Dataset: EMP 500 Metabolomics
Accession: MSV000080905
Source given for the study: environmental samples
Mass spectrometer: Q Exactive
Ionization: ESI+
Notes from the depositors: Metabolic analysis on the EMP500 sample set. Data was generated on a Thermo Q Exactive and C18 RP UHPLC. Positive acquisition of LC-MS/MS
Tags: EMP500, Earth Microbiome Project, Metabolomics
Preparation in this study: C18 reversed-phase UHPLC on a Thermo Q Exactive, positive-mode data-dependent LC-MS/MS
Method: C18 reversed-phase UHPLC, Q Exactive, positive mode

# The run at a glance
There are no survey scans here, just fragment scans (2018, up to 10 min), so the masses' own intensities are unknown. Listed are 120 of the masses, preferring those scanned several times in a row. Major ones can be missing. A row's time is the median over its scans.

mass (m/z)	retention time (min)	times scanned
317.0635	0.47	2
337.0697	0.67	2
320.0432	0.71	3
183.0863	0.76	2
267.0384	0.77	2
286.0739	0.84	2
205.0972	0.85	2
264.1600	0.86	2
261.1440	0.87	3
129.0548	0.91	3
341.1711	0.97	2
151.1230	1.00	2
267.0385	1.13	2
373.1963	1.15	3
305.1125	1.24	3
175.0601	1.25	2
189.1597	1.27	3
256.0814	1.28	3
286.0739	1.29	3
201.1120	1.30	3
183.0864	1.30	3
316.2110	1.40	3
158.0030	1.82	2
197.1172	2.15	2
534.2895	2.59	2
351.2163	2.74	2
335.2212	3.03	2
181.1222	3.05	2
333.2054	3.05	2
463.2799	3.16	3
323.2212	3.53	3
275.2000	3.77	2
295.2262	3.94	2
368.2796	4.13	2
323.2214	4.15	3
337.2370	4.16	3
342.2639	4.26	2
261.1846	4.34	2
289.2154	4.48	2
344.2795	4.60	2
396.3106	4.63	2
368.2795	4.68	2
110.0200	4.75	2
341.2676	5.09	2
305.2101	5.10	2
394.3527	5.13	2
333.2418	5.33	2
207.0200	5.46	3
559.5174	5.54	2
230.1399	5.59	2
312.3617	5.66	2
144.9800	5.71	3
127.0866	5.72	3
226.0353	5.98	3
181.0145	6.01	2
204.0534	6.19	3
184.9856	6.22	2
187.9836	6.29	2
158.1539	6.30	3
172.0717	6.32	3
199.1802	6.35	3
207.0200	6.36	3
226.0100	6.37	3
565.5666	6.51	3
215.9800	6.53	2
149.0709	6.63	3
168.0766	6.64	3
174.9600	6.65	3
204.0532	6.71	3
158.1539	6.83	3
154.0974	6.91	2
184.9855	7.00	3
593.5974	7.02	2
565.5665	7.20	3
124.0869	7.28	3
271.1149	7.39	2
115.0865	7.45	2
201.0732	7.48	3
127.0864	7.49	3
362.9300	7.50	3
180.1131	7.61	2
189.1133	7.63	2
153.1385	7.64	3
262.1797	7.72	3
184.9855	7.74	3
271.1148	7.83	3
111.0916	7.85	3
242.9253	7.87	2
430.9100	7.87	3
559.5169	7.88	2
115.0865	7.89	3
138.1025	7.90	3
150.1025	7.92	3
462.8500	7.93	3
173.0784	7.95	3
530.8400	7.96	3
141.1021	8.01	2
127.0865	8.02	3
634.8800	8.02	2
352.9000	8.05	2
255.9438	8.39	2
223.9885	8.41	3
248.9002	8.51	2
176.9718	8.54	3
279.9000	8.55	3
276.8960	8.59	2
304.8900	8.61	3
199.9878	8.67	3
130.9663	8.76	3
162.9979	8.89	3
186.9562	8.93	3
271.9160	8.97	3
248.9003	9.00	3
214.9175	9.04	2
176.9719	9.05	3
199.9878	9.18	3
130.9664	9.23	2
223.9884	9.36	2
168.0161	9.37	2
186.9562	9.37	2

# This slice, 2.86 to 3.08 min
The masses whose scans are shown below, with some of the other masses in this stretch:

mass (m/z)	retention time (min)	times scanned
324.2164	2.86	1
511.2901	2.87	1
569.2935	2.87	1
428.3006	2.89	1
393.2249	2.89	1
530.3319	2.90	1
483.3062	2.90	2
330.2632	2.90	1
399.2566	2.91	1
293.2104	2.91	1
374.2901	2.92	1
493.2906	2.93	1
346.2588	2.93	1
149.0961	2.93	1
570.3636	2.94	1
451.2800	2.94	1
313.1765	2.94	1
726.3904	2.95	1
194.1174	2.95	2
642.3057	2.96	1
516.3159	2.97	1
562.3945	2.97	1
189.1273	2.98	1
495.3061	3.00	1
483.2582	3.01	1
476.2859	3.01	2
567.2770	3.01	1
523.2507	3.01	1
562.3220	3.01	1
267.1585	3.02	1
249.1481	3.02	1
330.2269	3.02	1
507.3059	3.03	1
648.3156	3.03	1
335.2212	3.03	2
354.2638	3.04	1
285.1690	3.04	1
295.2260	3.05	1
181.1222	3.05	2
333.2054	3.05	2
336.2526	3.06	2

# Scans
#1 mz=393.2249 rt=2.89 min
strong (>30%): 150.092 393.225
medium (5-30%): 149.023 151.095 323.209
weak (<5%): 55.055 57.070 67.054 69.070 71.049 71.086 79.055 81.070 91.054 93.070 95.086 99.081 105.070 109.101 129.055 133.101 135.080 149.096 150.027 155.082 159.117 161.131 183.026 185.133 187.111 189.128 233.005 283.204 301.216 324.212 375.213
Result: Best ion formula, uncertain: C20H34NaO6+. This scan alone may not settle the call.

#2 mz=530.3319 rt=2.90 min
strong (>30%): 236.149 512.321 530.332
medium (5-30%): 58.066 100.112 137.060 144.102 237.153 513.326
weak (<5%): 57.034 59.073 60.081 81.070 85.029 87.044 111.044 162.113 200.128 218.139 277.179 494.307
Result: Best ion formula, uncertain: C27H48NO9+.
Assigned peaks:
- m/z 58.066 C3H8N+
- m/z 100.112 C6H14N+
- m/z 137.060 C8H9O2+
- m/z 144.102 C7H14NO2+
- m/z 162.113 C7H16NO3+
- m/z 236.149 C10H22NO5+
- m/z 512.321 C27H46NO8+ (loss of H2O)
- m/z 530.332 precursor

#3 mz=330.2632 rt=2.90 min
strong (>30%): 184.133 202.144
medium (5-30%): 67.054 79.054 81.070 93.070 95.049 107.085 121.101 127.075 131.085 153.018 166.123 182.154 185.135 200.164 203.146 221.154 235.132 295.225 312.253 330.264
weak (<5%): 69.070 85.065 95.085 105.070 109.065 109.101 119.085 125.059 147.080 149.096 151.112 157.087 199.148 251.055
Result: Likely formula C18H35NO4 ([M+H]+, ion C18H36NO4+).
Assigned peaks:
- m/z 67.054 C5H7+
- m/z 79.054 C6H7+
- m/z 81.070 C6H9+
- m/z 93.070 C7H9+
- m/z 95.049 C6H7O+
- m/z 107.085 C8H11+
- m/z 121.101 C9H13+
- m/z 127.075 C7H11O2+
- m/z 131.085 C10H11+
- m/z 166.123 C10H16NO+
- m/z 182.154 C11H20NO+
- m/z 184.133 C10H18NO2+
- m/z 200.164 C11H22NO2+
- m/z 202.144 C10H20NO3+
- m/z 295.225 C18H31O3+ (loss of H2O + NH3)
- m/z 312.253 C18H34NO3+ (loss of H2O)
- m/z 330.264 precursor

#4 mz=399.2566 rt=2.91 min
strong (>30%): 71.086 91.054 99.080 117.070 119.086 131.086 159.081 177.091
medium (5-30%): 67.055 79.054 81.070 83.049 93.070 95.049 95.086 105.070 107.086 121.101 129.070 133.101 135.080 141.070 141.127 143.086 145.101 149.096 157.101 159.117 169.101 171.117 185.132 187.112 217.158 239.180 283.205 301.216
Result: Low-mass fragments fit 171.117 C13H15+, 169.101 C13H13+, 159.117 C12H15+, 157.101 C12H13+, 145.101 C11H13+, 143.086 C11H11+, 141.070 C11H9+, 133.101 C10H13+, 131.086 C10H11+, 129.070 C10H9+, 121.101 C9H13+, 119.086 C9H11+, 117.070 C9H9+, 107.086 C8H11+, 105.070 C8H9+, 95.086 C7H11+, 93.070 C7H9+, 91.054 C7H7+, 83.049 C5H7O+, 81.070 C6H9+, 79.054 C6H7+, 71.086 C5H11+, 67.055 C5H7+. Possible markers: 91.054 (benzyl or tropylium). Tentative formulas, best first: C22H39O4S+ 0.29; C18H39O9+ 0.09. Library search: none.

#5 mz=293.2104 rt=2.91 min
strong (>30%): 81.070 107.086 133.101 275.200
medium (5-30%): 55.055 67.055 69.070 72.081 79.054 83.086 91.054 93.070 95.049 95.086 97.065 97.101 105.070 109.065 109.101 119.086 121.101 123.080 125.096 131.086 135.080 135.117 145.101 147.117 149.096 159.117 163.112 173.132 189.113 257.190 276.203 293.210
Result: Composition C18H29O3+; not identified further. Likely class: Fatty Acyls.
Assigned peaks:
- m/z 55.055 C4H7+
- m/z 67.055 C5H7+
- m/z 69.070 C5H9+
- m/z 79.054 C6H7+
- m/z 81.070 C6H9+
- m/z 83.086 C6H11+
- m/z 91.054 C7H7+
- m/z 93.070 C7H9+
- m/z 95.049 C6H7O+
- m/z 95.086 C7H11+
- m/z 97.065 C6H9O+
- m/z 97.101 C7H13+
- m/z 105.070 C8H9+
- m/z 107.086 C8H11+
- m/z 109.065 C7H9O+
- m/z 109.101 C8H13+
- m/z 119.086 C9H11+
- m/z 121.101 C9H13+
- m/z 123.080 C8H11O+
- m/z 125.096 C8H13O+
- m/z 131.086 C10H11+
- m/z 133.101 C10H13+
- m/z 135.080 C9H11O+
- m/z 135.117 C10H15+
- m/z 145.101 C11H13+
- m/z 147.117 C11H15+
- m/z 149.096 C10H13O+
- m/z 159.117 C12H15+
- m/z 163.112 C11H15O+
- m/z 173.132 C13H17+
- m/z 257.190 C18H25O+ (loss of 2 H2O)
- m/z 275.200 C18H27O2+ (loss of H2O)
- m/z 293.210 precursor

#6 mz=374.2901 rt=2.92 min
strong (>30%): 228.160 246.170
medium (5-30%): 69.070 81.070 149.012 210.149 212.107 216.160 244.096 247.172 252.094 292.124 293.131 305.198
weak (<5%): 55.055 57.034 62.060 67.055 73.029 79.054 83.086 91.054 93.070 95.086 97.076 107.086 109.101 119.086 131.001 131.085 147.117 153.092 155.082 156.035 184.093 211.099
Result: Best ion formula, uncertain: C20H40NO5+. Likely class: Piperidines.
Assigned peaks:
- m/z 67.055 C5H7+
- m/z 69.070 C5H9+
- m/z 81.070 C6H9+
- m/z 83.086 C6H11+
- m/z 93.070 C7H9+
- m/z 95.086 C7H11+
- m/z 107.086 C8H11+
- m/z 216.160 C11H22NO3+
- m/z 228.160 C12H22NO3+
- m/z 246.170 C12H24NO4+
Candidates for C20H39NO5 [M+H]+, with the chance of each:
- CC1CCCC(OCCCCCCN2CC(O)C(O)C(O)C2CO)C1C 0.04
- CC1CCC(OCCCCCCN2CC(O)C(O)C(O)C2CO)CC1C 0.04
- CCC1CCCCC1OCCCCCCN1CC(O)C(O)C(O)C1CO 0.04
- not listed 0.88

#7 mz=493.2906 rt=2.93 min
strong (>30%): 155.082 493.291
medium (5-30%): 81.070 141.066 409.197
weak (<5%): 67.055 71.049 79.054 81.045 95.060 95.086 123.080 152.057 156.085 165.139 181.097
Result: Low-mass fragments fit 141.066 C6H9N2O2+, 81.070 C6H9+. Tentative formulas, best first: C26H41N2O7+ 0.47. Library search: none.

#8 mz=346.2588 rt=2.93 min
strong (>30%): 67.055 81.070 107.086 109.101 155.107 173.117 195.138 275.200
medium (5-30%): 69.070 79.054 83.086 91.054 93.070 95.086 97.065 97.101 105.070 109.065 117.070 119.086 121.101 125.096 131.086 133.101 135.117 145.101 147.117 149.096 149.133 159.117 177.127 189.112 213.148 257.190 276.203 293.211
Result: Likely formula C18H32O5 ([M+NH4]+, ion C18H36NO5+). Likely class: Fatty Acyls.
Assigned peaks:
- m/z 67.055 C5H7+
- m/z 69.070 C5H9+
- m/z 79.054 C6H7+
- m/z 81.070 C6H9+
- m/z 83.086 C6H11+
- m/z 91.054 C7H7+
- m/z 93.070 C7H9+
- m/z 95.086 C7H11+
- m/z 97.065 C6H9O+
- m/z 97.101 C7H13+
- m/z 105.070 C8H9+
- m/z 107.086 C8H11+
- m/z 109.065 C7H9O+
- m/z 109.101 C8H13+
- m/z 117.070 C9H9+
- m/z 119.086 C9H11+
- m/z 121.101 C9H13+
- m/z 125.096 C8H13O+
- m/z 131.086 C10H11+
- m/z 133.101 C10H13+
- m/z 135.117 C10H15+
- m/z 145.101 C11H13+
- m/z 147.117 C11H15+
- m/z 149.096 C10H13O+
- m/z 149.133 C11H17+
- m/z 155.107 C9H15O2+
- m/z 159.117 C12H15+
- m/z 173.117 C9H17O3+
- m/z 177.127 C12H17O+
- m/z 189.112 C9H17O4+
- m/z 213.148 C12H21O3+
- m/z 257.190 C18H25O+
- m/z 275.200 C18H27O2+
- m/z 293.211 C18H29O3+ (loss of 2 H2O + NH3)

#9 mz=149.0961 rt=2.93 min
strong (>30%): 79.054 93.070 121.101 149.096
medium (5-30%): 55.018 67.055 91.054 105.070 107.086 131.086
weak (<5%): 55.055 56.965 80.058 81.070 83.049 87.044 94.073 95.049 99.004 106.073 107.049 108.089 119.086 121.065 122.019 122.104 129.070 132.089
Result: Composition C10H13O+; not identified further.
Assigned peaks:
- m/z 55.018 C3H3O+ (loss of C7H10)
- m/z 67.055 C5H7+ (loss of C5H6O)
- m/z 79.054 C6H7+ (loss of C4H6O)
- m/z 91.054 C7H7+ (loss of C3H6O)
- m/z 93.070 C7H9+ (loss of C3H4O)
- m/z 105.070 C8H9+ (loss of C2H4O)
- m/z 107.086 C8H11+ (loss of C2H2O)
- m/z 121.101 C9H13+ (loss of CO)
- m/z 131.086 C10H11+ (loss of H2O)
- m/z 149.096 precursor

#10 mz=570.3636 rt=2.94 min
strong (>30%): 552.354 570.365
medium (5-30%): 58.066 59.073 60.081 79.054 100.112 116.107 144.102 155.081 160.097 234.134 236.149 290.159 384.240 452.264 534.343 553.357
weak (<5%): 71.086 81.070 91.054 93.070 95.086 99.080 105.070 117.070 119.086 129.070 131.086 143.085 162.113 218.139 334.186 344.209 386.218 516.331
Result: Likely formula C30H51NO9 ([M+H]+, ion C30H52NO9+).
Assigned peaks:
- m/z 58.066 C3H8N+
- m/z 60.081 C3H10N+
- m/z 71.086 C5H11+
- m/z 79.054 C6H7+
- m/z 81.070 C6H9+
- m/z 91.054 C7H7+
- m/z 93.070 C7H9+
- m/z 95.086 C7H11+
- m/z 99.080 C6H11O+
- m/z 100.112 C6H14N+
- m/z 105.070 C8H9+
- m/z 116.107 C6H14NO+
- m/z 117.070 C9H9+
- m/z 119.086 C9H11+
- m/z 129.070 C10H9+
- m/z 131.086 C10H11+
- m/z 143.085 C11H11+
- m/z 144.102 C7H14NO2+
- m/z 160.097 C7H14NO3+
- m/z 162.113 C7H16NO3+
- m/z 218.139 C10H20NO4+
- m/z 234.134 C10H20NO5+
- m/z 236.149 C10H22NO5+
- m/z 290.159 C13H24NO6+
- m/z 334.186 C15H28NO7+
- m/z 344.209 C17H30NO6+
- m/z 384.240 C20H34NO6+
- m/z 386.218 C19H32NO7+
- m/z 452.264 C24H38NO7+
- m/z 516.331 C30H46NO6+ (loss of 3 H2O)
- m/z 534.343 C30H48NO7+ (loss of 2 H2O)
- m/z 552.354 C30H50NO8+ (loss of H2O)
- m/z 570.365 precursor

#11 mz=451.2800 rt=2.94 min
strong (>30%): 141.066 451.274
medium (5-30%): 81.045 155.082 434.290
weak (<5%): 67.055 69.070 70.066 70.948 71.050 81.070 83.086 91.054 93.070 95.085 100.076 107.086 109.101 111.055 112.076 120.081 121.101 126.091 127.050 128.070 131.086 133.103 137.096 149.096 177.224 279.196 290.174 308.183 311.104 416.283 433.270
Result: Low-mass fragments fit 155.082 C7H11N2O2+, 141.066 C6H9N2O2+, 81.070 C6H9+, 81.045 C4H5N2+, 69.070 C5H9+. Formula: undetermined. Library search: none.

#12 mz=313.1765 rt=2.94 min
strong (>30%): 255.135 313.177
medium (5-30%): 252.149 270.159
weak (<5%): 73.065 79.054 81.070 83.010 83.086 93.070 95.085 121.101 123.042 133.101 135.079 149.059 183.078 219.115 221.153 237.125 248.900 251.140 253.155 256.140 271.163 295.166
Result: Best ion formula, uncertain: C18H26NaO3+.
Assigned peaks:
- m/z 73.065 C4H9O+
- m/z 83.010 C2H4NaO2+
- m/z 252.149 C16H21NaO+•
- m/z 255.135 C15H20NaO2+ (loss of C3H6O)
- m/z 270.159 C16H23NaO2+•
- m/z 295.166 C18H24NaO2+ (loss of H2O)
- m/z 313.177 precursor

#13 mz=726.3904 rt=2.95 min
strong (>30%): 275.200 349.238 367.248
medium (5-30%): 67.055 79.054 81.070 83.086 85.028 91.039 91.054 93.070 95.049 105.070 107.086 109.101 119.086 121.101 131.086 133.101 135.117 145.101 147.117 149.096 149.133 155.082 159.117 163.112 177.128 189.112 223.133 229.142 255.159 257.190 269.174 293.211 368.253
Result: Likely formula C33H56O16 ([M+NH4]+, ion C33H60NO16+).
Assigned peaks:
- m/z 67.055 C5H7+
- m/z 79.054 C6H7+
- m/z 81.070 C6H9+
- m/z 83.086 C6H11+
- m/z 85.028 C4H5O2+
- m/z 91.039 C3H7O3+
- m/z 91.054 C7H7+
- m/z 93.070 C7H9+
- m/z 95.049 C6H7O+
- m/z 105.070 C8H9+
- m/z 107.086 C8H11+
- m/z 109.101 C8H13+
- m/z 119.086 C9H11+
- m/z 121.101 C9H13+
- m/z 131.086 C10H11+
- m/z 133.101 C10H13+
- m/z 135.117 C10H15+
- m/z 145.101 C11H13+
- m/z 147.117 C11H15+
- m/z 149.096 C10H13O+
- m/z 149.133 C11H17+
- m/z 159.117 C12H15+
- m/z 163.112 C11H15O+
- m/z 177.128 C12H17O+
- m/z 189.112 C9H17O4+
- m/z 223.133 C13H19O3+
- m/z 255.159 C14H23O4+
- m/z 257.190 C18H25O+
- m/z 269.174 C15H25O4+
- m/z 275.200 C18H27O2+
- m/z 293.211 C18H29O3+
- m/z 349.238 C21H33O4+
- m/z 367.248 C21H35O5+

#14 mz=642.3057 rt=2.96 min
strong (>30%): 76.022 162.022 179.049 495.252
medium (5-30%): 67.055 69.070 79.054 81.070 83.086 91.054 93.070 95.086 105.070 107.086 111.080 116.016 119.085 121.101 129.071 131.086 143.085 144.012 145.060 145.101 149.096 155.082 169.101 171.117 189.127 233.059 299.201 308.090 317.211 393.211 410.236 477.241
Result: Likely formula C30H47N3O10S ([M+H]+, ion C30H48N3O10S+).
Assigned peaks:
- m/z 67.055 C5H7+
- m/z 69.070 C5H9+
- m/z 76.022 C2H6NS+
- m/z 79.054 C6H7+
- m/z 81.070 C6H9+
- m/z 83.086 C6H11+
- m/z 91.054 C7H7+
- m/z 93.070 C7H9+
- m/z 95.086 C7H11+
- m/z 105.070 C8H9+
- m/z 107.086 C8H11+
- m/z 111.080 C7H11O+
- m/z 116.016 C4H6NOS+
- m/z 119.085 C9H11+
- m/z 121.101 C9H13+
- m/z 129.071 C10H9+
- m/z 131.086 C10H11+
- m/z 143.085 C11H11+
- m/z 144.012 C5H6NO2S+
- m/z 145.060 C5H9N2O3+
- m/z 145.101 C11H13+
- m/z 149.096 C10H13O+
- m/z 155.082 C7H11N2O2+
- m/z 162.022 C5H8NO3S+
- m/z 169.101 C13H13+
- m/z 171.117 C13H15+
- m/z 189.127 C13H17O+
- m/z 299.201 C20H27O2+
- m/z 317.211 C20H29O3+
- m/z 410.236 C22H36NO4S+
- m/z 495.252 C25H39N2O6S+

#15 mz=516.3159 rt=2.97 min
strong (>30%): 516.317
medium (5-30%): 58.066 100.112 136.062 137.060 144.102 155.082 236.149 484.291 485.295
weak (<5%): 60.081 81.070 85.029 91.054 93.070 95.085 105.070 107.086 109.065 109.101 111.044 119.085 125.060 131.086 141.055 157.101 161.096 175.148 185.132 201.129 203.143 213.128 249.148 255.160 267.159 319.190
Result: Losses from the precursor: CH4O to 484.291. Low-mass fragments fit 100.112 C6H14N+, 85.029 C4H5O2+, 81.070 C6H9+, 60.081 C3H10N+, 58.066 C3H8N+. Formula: undetermined. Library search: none.

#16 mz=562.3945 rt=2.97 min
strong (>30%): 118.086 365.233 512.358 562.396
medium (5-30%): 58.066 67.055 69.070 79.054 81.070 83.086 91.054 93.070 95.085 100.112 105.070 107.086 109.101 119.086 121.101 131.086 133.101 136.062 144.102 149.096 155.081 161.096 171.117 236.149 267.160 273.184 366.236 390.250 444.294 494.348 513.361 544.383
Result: Losses from the precursor: H2O to 544.383. Low-mass fragments fit 171.117 C13H15+, 133.101 C10H13+, 131.086 C10H11+, 121.101 C9H13+, 119.086 C9H11+, 118.086 C5H12NO2+, 109.101 C8H13+, 107.086 C8H11+, 105.070 C8H9+, 100.112 C6H14N+, 95.085 C7H11+, 93.070 C7H9+, 91.054 C7H7+, 83.086 C6H11+, 81.070 C6H9+, 79.054 C6H7+, 69.070 C5H9+, 67.055 C5H7+, 58.066 C3H8N+. Possible markers: 91.054 (benzyl or tropylium). Formula: undetermined. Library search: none.

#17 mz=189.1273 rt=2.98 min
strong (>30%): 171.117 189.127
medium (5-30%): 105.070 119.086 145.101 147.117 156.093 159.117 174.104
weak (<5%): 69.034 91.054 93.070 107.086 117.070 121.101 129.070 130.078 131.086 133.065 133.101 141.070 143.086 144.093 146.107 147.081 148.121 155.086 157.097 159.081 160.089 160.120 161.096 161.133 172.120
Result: Composition C13H17O+; not identified further.
Assigned peaks:
- m/z 69.034 C4H5O+
- m/z 105.070 C8H9+ (loss of C5H8O)
- m/z 119.086 C9H11+ (loss of C4H6O)
- m/z 131.086 C10H11+ (loss of C3H6O)
- m/z 133.065 C9H9O+ (loss of C4H8)
- m/z 133.101 C10H13+ (loss of C3H4O)
- m/z 143.086 C11H11+ (loss of C2H6O)
- m/z 145.101 C11H13+ (loss of C2H4O)
- m/z 147.081 C10H11O+ (loss of C3H6)
- m/z 147.117 C11H15+ (loss of C2H2O)
- m/z 156.093 C12H12+•
- m/z 159.117 C12H15+ (loss of CH2O)
- m/z 171.117 C13H15+ (loss of H2O)
- m/z 174.104 C12H14O+•
- m/z 189.127 precursor

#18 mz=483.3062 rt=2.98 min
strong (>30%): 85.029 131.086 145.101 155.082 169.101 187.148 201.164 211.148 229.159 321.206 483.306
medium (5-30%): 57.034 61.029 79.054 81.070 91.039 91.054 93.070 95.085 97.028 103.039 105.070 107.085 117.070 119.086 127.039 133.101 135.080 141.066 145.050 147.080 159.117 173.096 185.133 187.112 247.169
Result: Low-mass fragments fit 169.101 C13H13+, 159.117 C12H15+, 145.101 C11H13+, 141.066 C6H9N2O2+, 133.101 C10H13+, 131.086 C10H11+, 127.039 C6H7O3+, 119.086 C9H11+, 117.070 C9H9+, 107.085 C8H11+, 105.070 C8H9+, 103.039 C4H7O3+, 95.085 C7H11+, 93.070 C7H9+, 91.054 C7H7+, 91.039 C3H7O3+, 85.029 C4H5O2+, 81.070 C6H9+, 79.054 C6H7+, 61.029 C2H5O2+, 57.034 C3H5O+. Tentative formulas, best first: C25H43N2O7+ 0.28. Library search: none.

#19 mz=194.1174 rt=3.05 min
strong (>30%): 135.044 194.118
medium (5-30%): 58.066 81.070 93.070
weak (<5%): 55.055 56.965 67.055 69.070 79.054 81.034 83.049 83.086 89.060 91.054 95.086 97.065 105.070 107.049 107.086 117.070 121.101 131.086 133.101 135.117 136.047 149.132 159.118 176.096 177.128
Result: Composition C11H16NO2+; not identified further.
Assigned peaks:
- m/z 58.066 C3H8N+
- m/z 67.055 C5H7+
- m/z 81.070 C6H9+
- m/z 91.054 C7H7+
- m/z 93.070 C7H9+
- m/z 95.086 C7H11+ (loss of C4H5NO2)
- m/z 107.049 C7H7O+ (loss of C4H9NO)
- m/z 133.101 C10H13+ (loss of CH3NO2)
- m/z 135.044 C8H7O2+ (loss of C3H9N)
- m/z 135.117 C10H15+ (loss of CHNO2)
- m/z 194.118 precursor

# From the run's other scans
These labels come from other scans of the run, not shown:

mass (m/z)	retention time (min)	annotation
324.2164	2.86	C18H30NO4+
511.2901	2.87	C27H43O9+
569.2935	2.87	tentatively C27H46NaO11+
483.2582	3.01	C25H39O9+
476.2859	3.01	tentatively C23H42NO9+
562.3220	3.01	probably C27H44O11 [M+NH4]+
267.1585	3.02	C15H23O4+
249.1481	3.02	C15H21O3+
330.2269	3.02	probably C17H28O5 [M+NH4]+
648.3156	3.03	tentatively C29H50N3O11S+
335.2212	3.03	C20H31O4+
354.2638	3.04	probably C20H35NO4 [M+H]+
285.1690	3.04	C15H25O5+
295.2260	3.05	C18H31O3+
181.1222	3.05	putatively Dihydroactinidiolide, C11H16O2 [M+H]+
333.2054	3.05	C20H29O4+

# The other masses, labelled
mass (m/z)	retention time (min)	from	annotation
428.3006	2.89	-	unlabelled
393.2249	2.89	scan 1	tentatively C20H34NaO6+
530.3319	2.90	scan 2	tentatively C27H48NO9+
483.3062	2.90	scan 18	unlabelled
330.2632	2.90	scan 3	probably C18H35NO4 [M+H]+
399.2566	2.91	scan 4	unlabelled
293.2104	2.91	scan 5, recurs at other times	C18H29O3+ (perhaps background, or a peak's tail)
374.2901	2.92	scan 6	tentatively C20H40NO5+
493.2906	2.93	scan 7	unlabelled
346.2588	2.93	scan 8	probably C18H32O5 [M+NH4]+
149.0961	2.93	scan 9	C10H13O+
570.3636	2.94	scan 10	probably C30H51NO9 [M+H]+
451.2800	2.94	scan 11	unlabelled
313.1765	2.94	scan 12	tentatively C18H26NaO3+
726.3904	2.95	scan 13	probably C33H56O16 [M+NH4]+
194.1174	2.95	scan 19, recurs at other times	C11H16NO2+ (perhaps background, or a peak's tail)
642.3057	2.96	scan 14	probably C30H47N3O10S [M+H]+
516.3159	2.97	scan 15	unlabelled
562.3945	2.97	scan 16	unlabelled
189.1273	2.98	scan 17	C13H17O+
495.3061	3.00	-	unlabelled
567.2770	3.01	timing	probably [M+Na]+ of the molecule that gives 562.3220 (C27H44O11)
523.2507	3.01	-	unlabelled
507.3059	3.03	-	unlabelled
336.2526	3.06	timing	probably [M+H-H2O]+ of the molecule that gives 354.2638 (C20H35NO4)

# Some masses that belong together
- At 3.01 min, 2 masses probably come from one molecule, C27H44O11: 562.3220 [M+NH4]+ and 567.2770 [M+Na]+.
- At 3.04 min, 2 masses probably come from one molecule, C20H35NO4: 354.2638 [M+H]+ and 336.2526 [M+H-H2O]+.